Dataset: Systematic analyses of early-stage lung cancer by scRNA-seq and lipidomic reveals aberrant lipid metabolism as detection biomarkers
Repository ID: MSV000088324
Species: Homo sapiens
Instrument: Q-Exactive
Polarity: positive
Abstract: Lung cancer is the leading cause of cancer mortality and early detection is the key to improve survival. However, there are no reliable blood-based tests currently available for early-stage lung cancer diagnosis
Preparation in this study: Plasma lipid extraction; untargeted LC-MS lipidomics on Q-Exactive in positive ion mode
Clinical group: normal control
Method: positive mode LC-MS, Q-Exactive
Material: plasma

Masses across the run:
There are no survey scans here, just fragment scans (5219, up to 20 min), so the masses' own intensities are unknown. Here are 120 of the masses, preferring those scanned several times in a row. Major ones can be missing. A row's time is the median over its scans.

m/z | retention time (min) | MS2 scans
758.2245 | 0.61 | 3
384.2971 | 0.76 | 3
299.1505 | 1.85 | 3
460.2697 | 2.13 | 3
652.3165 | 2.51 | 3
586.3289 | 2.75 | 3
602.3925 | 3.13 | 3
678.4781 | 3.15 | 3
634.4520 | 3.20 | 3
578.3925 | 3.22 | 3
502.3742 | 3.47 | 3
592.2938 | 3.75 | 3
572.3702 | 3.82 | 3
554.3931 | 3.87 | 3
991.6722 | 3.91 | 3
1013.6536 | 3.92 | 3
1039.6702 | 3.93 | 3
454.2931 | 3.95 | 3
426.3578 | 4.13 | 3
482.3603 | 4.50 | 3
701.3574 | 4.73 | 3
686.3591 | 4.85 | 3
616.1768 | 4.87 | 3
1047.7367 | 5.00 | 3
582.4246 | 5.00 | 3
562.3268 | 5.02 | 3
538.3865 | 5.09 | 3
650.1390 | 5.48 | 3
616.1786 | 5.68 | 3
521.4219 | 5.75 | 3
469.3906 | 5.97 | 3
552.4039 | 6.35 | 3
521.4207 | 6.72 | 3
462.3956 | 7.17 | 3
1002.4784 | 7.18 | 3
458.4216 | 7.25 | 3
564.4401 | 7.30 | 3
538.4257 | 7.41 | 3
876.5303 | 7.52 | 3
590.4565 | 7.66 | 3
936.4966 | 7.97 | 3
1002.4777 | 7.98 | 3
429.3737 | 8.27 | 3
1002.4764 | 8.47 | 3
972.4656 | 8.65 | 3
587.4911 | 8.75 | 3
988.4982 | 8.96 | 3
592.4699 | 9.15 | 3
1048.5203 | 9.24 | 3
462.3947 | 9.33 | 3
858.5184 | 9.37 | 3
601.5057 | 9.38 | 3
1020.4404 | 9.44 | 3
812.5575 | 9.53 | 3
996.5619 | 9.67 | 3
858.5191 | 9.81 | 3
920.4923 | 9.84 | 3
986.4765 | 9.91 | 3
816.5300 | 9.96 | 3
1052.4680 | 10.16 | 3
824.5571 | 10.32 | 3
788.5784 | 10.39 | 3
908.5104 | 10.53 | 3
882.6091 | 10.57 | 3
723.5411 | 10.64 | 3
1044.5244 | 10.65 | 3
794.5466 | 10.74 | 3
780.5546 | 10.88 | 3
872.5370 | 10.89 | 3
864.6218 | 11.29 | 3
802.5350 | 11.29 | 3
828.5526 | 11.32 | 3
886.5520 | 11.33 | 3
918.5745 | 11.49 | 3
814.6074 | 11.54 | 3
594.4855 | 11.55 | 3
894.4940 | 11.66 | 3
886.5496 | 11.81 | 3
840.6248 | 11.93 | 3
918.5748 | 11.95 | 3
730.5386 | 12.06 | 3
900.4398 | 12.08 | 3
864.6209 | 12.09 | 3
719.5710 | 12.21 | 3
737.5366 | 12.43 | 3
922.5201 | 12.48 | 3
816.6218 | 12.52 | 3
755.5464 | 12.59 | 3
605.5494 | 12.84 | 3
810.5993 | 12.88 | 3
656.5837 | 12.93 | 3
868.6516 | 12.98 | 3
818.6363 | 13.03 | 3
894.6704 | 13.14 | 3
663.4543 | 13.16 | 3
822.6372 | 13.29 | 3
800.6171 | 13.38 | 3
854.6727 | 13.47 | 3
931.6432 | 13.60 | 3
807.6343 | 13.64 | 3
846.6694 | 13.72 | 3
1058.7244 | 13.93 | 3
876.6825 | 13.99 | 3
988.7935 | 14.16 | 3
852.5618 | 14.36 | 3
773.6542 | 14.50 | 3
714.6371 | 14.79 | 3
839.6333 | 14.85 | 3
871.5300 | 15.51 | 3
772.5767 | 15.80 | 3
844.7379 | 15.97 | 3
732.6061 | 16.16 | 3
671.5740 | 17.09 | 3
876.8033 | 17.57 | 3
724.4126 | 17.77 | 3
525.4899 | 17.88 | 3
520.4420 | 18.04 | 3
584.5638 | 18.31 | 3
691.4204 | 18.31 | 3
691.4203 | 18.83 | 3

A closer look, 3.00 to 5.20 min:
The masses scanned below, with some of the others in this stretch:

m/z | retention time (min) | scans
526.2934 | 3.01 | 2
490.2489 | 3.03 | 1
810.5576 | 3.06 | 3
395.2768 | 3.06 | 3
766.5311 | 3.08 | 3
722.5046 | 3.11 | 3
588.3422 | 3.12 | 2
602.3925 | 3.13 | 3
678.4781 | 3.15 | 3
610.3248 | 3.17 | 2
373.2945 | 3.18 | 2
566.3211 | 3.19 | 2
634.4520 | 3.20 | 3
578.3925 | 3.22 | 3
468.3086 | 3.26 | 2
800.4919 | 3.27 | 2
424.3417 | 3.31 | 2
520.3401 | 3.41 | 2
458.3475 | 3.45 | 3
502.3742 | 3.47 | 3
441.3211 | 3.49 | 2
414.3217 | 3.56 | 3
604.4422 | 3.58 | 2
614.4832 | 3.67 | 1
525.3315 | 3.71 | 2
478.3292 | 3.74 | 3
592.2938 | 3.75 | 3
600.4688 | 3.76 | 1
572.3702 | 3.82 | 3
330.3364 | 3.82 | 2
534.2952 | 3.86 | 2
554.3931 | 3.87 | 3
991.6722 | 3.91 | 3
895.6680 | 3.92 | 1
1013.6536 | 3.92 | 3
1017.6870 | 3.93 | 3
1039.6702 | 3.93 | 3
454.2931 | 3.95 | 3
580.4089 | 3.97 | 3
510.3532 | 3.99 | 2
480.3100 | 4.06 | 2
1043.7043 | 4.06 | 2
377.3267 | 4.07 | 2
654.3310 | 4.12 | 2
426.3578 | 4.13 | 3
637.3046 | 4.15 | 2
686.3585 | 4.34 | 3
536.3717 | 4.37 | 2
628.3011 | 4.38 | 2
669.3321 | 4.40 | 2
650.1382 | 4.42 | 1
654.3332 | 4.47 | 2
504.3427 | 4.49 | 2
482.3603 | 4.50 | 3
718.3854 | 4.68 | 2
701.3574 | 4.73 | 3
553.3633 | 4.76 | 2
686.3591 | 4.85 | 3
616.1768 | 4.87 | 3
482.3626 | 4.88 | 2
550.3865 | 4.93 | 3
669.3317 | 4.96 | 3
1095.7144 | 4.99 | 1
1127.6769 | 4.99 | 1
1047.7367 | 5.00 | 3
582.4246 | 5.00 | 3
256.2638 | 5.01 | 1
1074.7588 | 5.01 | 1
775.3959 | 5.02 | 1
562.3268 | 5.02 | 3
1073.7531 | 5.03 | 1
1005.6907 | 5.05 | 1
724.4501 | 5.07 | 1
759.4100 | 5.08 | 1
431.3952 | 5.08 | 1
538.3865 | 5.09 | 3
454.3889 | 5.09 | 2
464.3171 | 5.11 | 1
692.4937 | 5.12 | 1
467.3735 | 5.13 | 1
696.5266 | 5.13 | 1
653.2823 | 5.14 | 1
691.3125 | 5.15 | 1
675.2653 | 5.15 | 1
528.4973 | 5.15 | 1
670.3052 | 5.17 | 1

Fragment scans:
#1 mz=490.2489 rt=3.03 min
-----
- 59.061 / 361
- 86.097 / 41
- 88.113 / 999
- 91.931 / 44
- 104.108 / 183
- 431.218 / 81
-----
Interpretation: Low-mass fragments fit 104.108 C5H14NO+, 88.113 C5H14N+, 59.061 C2H7N2+. Often a marker: 104.108 (choline); isomers are possible. Ranked ion formulas (unconfirmed): C32H32N3O2+ 0.10. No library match.

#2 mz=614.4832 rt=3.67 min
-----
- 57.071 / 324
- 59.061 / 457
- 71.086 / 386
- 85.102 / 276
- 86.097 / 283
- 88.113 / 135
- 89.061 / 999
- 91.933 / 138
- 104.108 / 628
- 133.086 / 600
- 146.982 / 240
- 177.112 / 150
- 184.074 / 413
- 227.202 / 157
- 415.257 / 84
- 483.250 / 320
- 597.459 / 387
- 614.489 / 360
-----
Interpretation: Mass differences fit NH3 to 597.459. Low-mass fragments fit 104.108 C5H14NO+, 89.061 C4H9O2+, 88.113 C5H14N+, 86.097 C5H12N+, 85.102 C6H13+, 71.086 C5H11+, 59.061 C2H7N2+, 57.071 C4H9+. Often a marker: 104.108 (choline), 89.061 (polyethylene glycol unit); isomers are possible. No formula scored well. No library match.

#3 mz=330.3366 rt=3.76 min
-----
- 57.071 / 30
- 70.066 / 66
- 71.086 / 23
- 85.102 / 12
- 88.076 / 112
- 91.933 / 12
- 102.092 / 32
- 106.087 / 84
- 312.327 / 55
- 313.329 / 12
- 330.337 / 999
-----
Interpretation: Ion formula C20H44NO2+; adduct and structure open. Estimated probability 1.00.
Assigned peaks: m/z 57.071 C4H9+ | m/z 71.086 C5H11+ | m/z 85.102 C6H13+ | m/z 312.327 C20H42NO+ (H2O lost) | m/z 330.337 precursor

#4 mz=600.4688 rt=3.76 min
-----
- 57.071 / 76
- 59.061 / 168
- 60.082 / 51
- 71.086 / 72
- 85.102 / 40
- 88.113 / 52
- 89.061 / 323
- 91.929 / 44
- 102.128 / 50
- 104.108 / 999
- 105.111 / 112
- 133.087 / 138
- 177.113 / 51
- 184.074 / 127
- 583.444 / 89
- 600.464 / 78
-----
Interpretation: Ion formula C30H66NO10+; adduct and structure open. Estimated probability 1.00. Likely class: Organooxygen compounds.
Assigned peaks: m/z 57.071 C4H9+ | m/z 71.086 C5H11+ | m/z 85.102 C6H13+ | m/z 89.061 C4H9O2+ | m/z 133.087 C6H13O3+ | m/z 177.113 C8H17O4+ | m/z 583.444 C30H63O10+ (NH3 lost)

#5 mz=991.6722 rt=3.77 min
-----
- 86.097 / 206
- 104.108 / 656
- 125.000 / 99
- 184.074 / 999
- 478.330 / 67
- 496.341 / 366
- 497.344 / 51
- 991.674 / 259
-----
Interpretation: Ion formula C48H101N2O14P2+; adduct and structure open. Estimated probability 0.98. Likely class: Glycerophospholipids.
Assigned peaks: m/z 86.097 C5H12N+ | m/z 104.108 C5H14NO+ | m/z 991.674 precursor

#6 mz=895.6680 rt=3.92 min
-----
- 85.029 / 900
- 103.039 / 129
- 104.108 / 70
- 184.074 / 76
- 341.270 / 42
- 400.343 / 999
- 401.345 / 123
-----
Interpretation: Low-mass fragments fit 104.108 C5H14NO+, 103.039 C4H7O3+, 85.029 C4H5O2+. No formula scored well. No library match.

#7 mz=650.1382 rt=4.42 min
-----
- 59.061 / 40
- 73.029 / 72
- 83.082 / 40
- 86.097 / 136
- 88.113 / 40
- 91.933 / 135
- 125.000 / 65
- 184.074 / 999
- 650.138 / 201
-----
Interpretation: Low-mass fragments fit 86.097 C5H12N+, 73.029 C3H5O2+. No formula scored well. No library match.

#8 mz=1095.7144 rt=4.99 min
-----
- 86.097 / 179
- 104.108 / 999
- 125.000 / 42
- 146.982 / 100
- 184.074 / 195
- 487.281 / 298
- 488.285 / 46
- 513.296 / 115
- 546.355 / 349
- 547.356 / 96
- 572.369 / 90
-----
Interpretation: Tentative composition C52H106N4NaO14P2+. This ion alone may not settle the call. Estimated probability 0.61.
Assigned peaks: m/z 86.097 C5H12N+ | m/z 104.108 C5H14NO+

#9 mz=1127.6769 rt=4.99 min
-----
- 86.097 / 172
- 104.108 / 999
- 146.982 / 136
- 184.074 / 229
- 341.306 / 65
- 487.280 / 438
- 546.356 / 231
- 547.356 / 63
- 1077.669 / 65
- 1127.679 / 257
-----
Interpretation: Low-mass fragments fit 104.108 C5H14NO+, 86.097 C5H12N+. Often a marker: 104.108 (choline); isomers are possible. No formula scored well. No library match.

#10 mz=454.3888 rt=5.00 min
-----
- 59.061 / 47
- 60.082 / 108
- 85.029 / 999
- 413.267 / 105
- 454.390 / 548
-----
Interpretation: Tentative composition C27H52NO4+. Estimated probability 0.61.
Assigned peaks: m/z 60.082 C3H10N+ | m/z 85.029 C4H5O2+ | m/z 454.390 precursor

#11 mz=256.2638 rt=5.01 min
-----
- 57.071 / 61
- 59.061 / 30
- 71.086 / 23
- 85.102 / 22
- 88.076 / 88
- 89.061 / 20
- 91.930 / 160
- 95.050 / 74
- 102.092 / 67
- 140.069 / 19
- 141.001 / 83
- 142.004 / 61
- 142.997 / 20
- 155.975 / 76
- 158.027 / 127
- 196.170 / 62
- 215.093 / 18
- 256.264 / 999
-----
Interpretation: Tentative composition C16H34NO+.

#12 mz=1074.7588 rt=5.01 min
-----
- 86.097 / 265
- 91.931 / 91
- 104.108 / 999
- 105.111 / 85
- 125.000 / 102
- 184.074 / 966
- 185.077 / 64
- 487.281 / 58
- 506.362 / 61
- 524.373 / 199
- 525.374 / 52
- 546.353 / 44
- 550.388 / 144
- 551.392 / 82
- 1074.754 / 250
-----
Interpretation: Low-mass fragments fit 104.108 C5H14NO+, 86.097 C5H12N+. Often a marker: 104.108 (choline); isomers are possible. No formula scored well. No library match.

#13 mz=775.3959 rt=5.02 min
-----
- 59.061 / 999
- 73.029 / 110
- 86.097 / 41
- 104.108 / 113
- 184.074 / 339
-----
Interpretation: Low-mass fragments fit 104.108 C5H14NO+, 73.029 C3H5O2+, 59.061 C2H7N2+. No formula scored well. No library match.

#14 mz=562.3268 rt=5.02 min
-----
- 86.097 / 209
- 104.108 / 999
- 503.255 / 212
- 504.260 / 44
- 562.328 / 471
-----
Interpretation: A weak lead: LPC 18:0, C26H54NO7P, [M+K]+. Estimated probability 0.56.
Assigned peaks: m/z 86.097 C5H12N+ | m/z 104.108 C5H14NO+ | m/z 503.255 C23H45KO7P+ (C3H9N lost) | m/z 562.328 precursor

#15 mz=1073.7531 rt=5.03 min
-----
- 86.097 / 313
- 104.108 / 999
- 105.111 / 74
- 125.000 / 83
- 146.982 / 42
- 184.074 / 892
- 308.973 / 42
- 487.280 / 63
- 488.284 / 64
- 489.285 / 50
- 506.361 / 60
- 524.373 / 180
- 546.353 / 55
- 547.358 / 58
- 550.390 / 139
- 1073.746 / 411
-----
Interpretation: Low-mass fragments fit 104.108 C5H14NO+, 86.097 C5H12N+. Often a marker: 104.108 (choline); isomers are possible. No formula scored well. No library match.

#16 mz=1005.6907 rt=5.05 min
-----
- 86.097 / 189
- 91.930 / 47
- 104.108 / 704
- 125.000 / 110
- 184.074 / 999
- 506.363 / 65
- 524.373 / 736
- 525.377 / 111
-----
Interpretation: Low-mass fragments fit 104.108 C5H14NO+, 86.097 C5H12N+. Often a marker: 104.108 (choline); isomers are possible. No formula scored well. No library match.

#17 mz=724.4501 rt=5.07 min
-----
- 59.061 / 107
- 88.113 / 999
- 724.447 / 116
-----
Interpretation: Low-mass fragments fit 88.113 C5H14N+, 59.061 C2H7N2+. No formula scored well. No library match.

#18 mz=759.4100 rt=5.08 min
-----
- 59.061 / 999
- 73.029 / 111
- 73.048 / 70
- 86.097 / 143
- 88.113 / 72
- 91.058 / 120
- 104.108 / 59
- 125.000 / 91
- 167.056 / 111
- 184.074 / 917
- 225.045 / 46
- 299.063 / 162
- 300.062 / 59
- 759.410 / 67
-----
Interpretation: Low-mass fragments fit 104.108 C5H14NO+, 88.113 C5H14N+, 86.097 C5H12N+, 73.029 C3H5O2+, 59.061 C2H7N2+. No formula scored well. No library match.

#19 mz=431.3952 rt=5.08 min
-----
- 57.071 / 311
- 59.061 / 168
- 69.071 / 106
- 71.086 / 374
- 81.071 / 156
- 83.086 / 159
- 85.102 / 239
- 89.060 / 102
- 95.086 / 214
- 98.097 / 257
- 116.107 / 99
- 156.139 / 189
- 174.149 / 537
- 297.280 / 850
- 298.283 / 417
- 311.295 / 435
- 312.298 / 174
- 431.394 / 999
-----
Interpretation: Low-mass fragments fit 98.097 C6H12N+, 95.086 C7H11+, 89.060 C4H9O2+, 85.102 C6H13+, 83.086 C6H11+, 81.071 C6H9+, 71.086 C5H11+, 69.071 C5H9+, 59.061 C2H7N2+, 57.071 C4H9+. No formula scored well. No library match.

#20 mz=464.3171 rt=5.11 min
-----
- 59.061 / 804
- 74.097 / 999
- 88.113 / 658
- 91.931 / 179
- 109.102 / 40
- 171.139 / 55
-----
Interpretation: Low-mass fragments fit 88.113 C5H14N+, 74.097 C4H12N+, 59.061 C2H7N2+. No formula scored well. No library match.

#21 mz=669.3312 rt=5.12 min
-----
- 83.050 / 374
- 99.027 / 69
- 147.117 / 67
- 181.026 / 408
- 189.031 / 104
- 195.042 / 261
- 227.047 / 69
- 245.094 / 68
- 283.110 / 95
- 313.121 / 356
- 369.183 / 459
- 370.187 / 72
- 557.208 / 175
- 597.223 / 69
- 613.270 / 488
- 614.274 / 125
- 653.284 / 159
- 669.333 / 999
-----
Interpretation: C34H55O9P2+; most likely C34H54O9P2 as [M+H]+. No structure assigned. A better scan would help confirm this. Estimated probability 0.77.
Chance of each structure for C34H54O9P2 [M+H]+: 14% COP(=O)(OCC1(CO)COP(=O)(Oc2ccc(C(C)(C)C)cc2C(C)(C)C)OC1)Oc1ccc(C(C)(C)C)cc1C(C)(C)C (in silico) | 86% not listed
Assigned peaks: m/z 83.050 C5H7O+ | m/z 147.117 C11H15+ | m/z 181.026 C5H10O5P+ | m/z 189.031 C7H10O4P+ | m/z 195.042 C6H12O5P+ | m/z 227.047 C10H12O4P+ | m/z 245.094 C11H18O4P+ | m/z 283.110 C14H20O4P+ | m/z 313.121 C15H22O5P+ | m/z 369.183 C19H30O5P+ | m/z 557.208 C26H39O9P2+ | m/z 613.270 C30H47O9P2+ (C4H8 lost) | m/z 669.333 precursor

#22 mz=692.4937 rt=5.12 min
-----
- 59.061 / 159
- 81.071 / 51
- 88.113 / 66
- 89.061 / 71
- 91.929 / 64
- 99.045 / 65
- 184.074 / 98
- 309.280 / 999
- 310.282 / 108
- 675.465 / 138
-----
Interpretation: Tentative composition C36H70NO11+. Estimated probability 0.58.
Assigned peaks: m/z 81.071 C6H9+ | m/z 89.061 C4H9O2+ | m/z 99.045 C5H7O2+ | m/z 309.280 C20H37O2+

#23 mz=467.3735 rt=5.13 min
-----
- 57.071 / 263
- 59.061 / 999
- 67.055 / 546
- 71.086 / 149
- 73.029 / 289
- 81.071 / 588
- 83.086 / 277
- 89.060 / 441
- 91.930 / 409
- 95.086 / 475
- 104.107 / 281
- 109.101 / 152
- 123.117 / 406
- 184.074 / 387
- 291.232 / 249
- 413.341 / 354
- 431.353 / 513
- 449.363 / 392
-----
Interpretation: Mass differences fit H2O to 449.363, 2 H2O to 431.353, 3 H2O to 413.341. Low-mass fragments fit 104.107 C5H14NO+, 95.086 C7H11+, 89.060 C4H9O2+, 83.086 C6H11+, 81.071 C6H9+, 73.029 C3H5O2+, 71.086 C5H11+, 67.055 C5H7+, 59.061 C2H7N2+, 57.071 C4H9+. Often a marker: 104.107 (choline), 89.060 (polyethylene glycol unit); isomers are possible. No formula scored well. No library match.

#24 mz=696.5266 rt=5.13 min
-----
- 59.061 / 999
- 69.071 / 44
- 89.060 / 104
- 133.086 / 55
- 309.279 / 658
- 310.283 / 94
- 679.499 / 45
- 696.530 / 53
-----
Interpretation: Ion formula C36H74NO11+; adduct and structure open. Much of the strong signal is not assigned to this ion.

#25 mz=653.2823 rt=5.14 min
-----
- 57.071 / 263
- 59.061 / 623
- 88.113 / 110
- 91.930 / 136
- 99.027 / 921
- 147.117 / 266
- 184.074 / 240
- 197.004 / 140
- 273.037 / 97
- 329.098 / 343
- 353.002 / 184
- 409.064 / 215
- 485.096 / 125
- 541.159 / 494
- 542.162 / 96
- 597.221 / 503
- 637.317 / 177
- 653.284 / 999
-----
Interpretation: Mass differences fit C4H8 to 597.221. Low-mass fragments fit 88.113 C5H14N+, 59.061 C2H7N2+, 57.071 C4H9+. No formula scored well. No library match. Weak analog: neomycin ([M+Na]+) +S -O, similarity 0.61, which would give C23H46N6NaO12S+.

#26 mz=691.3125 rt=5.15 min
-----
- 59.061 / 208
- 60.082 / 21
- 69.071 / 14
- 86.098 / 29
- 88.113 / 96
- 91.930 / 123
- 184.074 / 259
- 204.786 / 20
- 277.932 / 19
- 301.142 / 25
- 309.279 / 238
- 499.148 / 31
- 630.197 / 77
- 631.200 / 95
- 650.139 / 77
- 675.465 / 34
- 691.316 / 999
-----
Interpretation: Low-mass fragments fit 88.113 C5H14N+, 86.098 C5H12N+, 69.071 C5H9+, 60.082 C3H10N+, 59.061 C2H7N2+. No formula scored well. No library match.

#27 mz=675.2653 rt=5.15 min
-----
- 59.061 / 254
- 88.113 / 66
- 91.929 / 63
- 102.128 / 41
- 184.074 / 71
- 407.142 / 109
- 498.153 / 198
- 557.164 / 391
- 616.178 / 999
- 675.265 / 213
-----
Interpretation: Low-mass fragments fit 88.113 C5H14N+, 59.061 C2H7N2+. No formula scored well. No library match.

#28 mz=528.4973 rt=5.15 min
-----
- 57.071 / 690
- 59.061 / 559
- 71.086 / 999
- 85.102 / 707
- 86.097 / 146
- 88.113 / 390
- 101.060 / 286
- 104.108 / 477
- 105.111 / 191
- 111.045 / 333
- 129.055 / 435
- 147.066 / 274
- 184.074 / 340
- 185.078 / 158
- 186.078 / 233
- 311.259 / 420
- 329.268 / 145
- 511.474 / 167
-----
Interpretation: Mass differences fit NH3 to 511.474. Ranked ion formulas (unconfirmed): C32H66NO4+ 0.84. If C32H66NO4+: assigned ions: 511.474 C32H63O4+, 329.268 C19H37O4+, 147.066 C6H11O4+, 129.055 C6H9O3+, 111.045 C6H7O2+, 101.060 C5H9O2+, 85.102 C6H13+, 71.086 C5H11+, 57.071 C4H9+. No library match.

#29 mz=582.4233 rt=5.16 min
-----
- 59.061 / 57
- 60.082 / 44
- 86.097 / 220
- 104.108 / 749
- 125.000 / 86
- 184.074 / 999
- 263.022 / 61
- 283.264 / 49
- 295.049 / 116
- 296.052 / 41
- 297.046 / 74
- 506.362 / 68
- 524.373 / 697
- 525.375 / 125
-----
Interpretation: Low-mass fragments fit 104.108 C5H14NO+, 86.097 C5H12N+, 59.061 C2H7N2+. Often a marker: 104.108 (choline); isomers are possible. No formula scored well. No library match.

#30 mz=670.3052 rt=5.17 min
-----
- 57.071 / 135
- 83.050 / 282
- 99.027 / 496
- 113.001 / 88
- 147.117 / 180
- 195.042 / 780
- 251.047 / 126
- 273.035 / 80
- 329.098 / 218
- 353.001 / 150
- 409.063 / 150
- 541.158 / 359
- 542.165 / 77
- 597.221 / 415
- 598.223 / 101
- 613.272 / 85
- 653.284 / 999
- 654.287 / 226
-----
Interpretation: Mass differences fit NH3 to 653.284. Low-mass fragments fit 57.071 C4H9+. No formula scored well. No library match.

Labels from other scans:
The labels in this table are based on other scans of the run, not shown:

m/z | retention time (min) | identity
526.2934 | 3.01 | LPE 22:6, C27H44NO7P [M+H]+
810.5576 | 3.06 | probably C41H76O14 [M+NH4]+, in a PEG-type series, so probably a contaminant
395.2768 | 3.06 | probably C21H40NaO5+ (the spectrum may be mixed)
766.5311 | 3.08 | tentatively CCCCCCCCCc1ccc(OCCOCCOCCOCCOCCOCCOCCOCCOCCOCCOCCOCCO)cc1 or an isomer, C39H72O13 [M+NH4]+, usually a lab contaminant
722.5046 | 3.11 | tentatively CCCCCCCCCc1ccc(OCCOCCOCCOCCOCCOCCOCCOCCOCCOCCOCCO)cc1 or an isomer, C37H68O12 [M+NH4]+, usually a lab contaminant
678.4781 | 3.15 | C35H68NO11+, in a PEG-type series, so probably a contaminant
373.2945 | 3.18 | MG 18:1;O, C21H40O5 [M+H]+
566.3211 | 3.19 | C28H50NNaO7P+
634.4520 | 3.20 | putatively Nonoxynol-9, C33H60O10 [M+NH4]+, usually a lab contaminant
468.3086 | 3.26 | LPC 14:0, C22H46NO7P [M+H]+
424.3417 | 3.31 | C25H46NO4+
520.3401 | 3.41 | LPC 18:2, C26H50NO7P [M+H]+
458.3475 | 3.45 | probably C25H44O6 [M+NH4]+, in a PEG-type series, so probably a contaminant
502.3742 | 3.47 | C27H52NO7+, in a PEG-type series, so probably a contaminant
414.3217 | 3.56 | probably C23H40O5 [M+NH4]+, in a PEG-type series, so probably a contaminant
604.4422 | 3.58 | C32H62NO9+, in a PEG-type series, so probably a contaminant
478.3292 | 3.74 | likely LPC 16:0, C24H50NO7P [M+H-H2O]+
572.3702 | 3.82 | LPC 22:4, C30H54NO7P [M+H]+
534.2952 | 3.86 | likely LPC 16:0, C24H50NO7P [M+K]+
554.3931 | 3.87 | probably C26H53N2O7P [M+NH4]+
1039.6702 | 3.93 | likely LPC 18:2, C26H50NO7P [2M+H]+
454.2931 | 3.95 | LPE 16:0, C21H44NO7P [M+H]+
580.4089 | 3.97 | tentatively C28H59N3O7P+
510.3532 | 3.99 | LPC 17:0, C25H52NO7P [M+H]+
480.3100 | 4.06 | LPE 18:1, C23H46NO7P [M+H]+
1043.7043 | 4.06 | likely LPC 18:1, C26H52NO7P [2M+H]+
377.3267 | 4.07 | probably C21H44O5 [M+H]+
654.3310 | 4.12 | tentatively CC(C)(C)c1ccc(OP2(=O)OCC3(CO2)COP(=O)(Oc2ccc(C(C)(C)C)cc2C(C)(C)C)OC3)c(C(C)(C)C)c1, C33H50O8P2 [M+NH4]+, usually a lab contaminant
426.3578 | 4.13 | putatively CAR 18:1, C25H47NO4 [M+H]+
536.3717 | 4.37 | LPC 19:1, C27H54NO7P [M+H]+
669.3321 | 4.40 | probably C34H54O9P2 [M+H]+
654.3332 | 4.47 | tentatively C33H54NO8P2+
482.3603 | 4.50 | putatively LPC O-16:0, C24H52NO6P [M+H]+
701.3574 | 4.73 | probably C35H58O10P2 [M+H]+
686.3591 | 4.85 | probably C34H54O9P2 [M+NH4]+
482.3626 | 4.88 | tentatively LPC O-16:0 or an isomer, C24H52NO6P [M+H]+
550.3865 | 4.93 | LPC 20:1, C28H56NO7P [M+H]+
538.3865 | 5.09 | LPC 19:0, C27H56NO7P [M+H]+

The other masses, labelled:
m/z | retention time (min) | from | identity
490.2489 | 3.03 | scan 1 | no label
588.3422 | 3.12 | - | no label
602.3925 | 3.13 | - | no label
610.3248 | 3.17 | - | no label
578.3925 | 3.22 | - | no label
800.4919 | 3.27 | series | probably an ethoxylated polymer, one of a series 44.026 Da apart in neutral mass
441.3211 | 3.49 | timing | probably [M+H]+ of the molecule that gives 458.3475 (C25H44O6), in a PEG-type series, so probably a contaminant
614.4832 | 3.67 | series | probably an ethoxylated polymer, one of a series 44.026 Da apart in neutral mass
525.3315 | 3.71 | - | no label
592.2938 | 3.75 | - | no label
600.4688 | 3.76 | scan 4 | C30H66NO10+
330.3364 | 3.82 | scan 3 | C20H44NO2+
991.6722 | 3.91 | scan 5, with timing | probably [2M+H]+ of the molecule that gives 534.2952 (likely LPC 16:0)
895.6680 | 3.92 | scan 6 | no label
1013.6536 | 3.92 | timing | probably [2M+Na]+ of the molecule that gives 534.2952 (likely LPC 16:0)
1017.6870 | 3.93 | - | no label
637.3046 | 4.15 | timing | probably [M+H]+ of the molecule that gives 654.3310 (C33H50O8P2), usually a lab contaminant
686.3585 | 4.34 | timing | probably [M+NH4]+ of the molecule that gives 669.3321 (C34H54O9P2)
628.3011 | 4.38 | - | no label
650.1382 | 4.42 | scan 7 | no label
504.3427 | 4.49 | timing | probably [M+Na]+ of the molecule that gives 482.3603 (putatively LPC O-16:0)
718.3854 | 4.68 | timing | probably [M+NH4]+ of the molecule that gives 701.3574 (C35H58O10P2)
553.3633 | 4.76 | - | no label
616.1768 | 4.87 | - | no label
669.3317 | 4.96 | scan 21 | probably C34H54O9P2 [M+H]+
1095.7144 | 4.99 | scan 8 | tentatively C52H106N4NaO14P2+
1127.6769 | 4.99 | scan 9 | no label
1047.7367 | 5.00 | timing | probably [2M+H]+ of the molecule that gives 562.3268 (tentatively LPC 18:0)
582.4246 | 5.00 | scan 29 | no label
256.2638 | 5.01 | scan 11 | tentatively C16H34NO+
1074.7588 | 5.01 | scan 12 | no label
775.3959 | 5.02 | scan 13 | no label
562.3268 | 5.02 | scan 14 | tentatively LPC 18:0, C26H54NO7P [M+K]+
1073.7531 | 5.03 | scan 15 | no label
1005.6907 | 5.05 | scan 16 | no label
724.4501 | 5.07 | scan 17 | no label
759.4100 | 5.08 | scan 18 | no label
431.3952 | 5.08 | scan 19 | no label
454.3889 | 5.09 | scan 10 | tentatively C27H52NO4+
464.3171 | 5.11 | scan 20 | no label
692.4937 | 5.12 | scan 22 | tentatively C36H70NO11+
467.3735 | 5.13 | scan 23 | no label
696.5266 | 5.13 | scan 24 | probably C36H74NO11+ (the spectrum may be mixed)
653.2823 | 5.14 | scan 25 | no label
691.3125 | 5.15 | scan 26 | no label
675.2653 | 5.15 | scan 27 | no label
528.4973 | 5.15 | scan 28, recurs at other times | no label (perhaps background, or a peak's tail)
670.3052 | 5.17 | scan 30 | no label

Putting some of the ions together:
- At 3.45 min, 2 masses probably come from one molecule, C25H44O6, in a PEG-type series, so probably a contaminant: 458.3475 [M+NH4]+ and 441.3211 [M+H]+.
- At 3.86 min, 3 masses probably come from one molecule, likely LPC 16:0 (C24H50NO7P): 534.2952 [M+K]+, 991.6722 [2M+H]+ and 1013.6536 [2M+Na]+.
- At 4.12 min, 2 masses probably come from one molecule, tentatively CC(C)(C)c1ccc(OP2(=O)OCC3(CO2)COP(=O)(Oc2ccc(C(C)(C)C)cc2C(C)(C)C)OC3)c(C(C)(C)C)c1 (C33H50O8P2), usually a lab contaminant: 654.3310 [M+NH4]+ and 637.3046 [M+H]+.
- At 4.40 min, 2 masses probably come from one molecule, C34H54O9P2: 669.3321 [M+H]+ and 686.3585 [M+NH4]+.
- At 4.50 min, 2 masses probably come from one molecule, putatively LPC O-16:0 (C24H52NO6P): 482.3603 [M+H]+ and 504.3427 [M+Na]+.
- At 4.73 min, 2 masses probably come from one molecule, C35H58O10P2: 701.3574 [M+H]+ and 718.3854 [M+NH4]+.
- At 5.02 min, 2 masses probably come from one molecule, tentatively LPC 18:0 (C26H54NO7P): 562.3268 [M+K]+ and 1047.7367 [2M+H]+.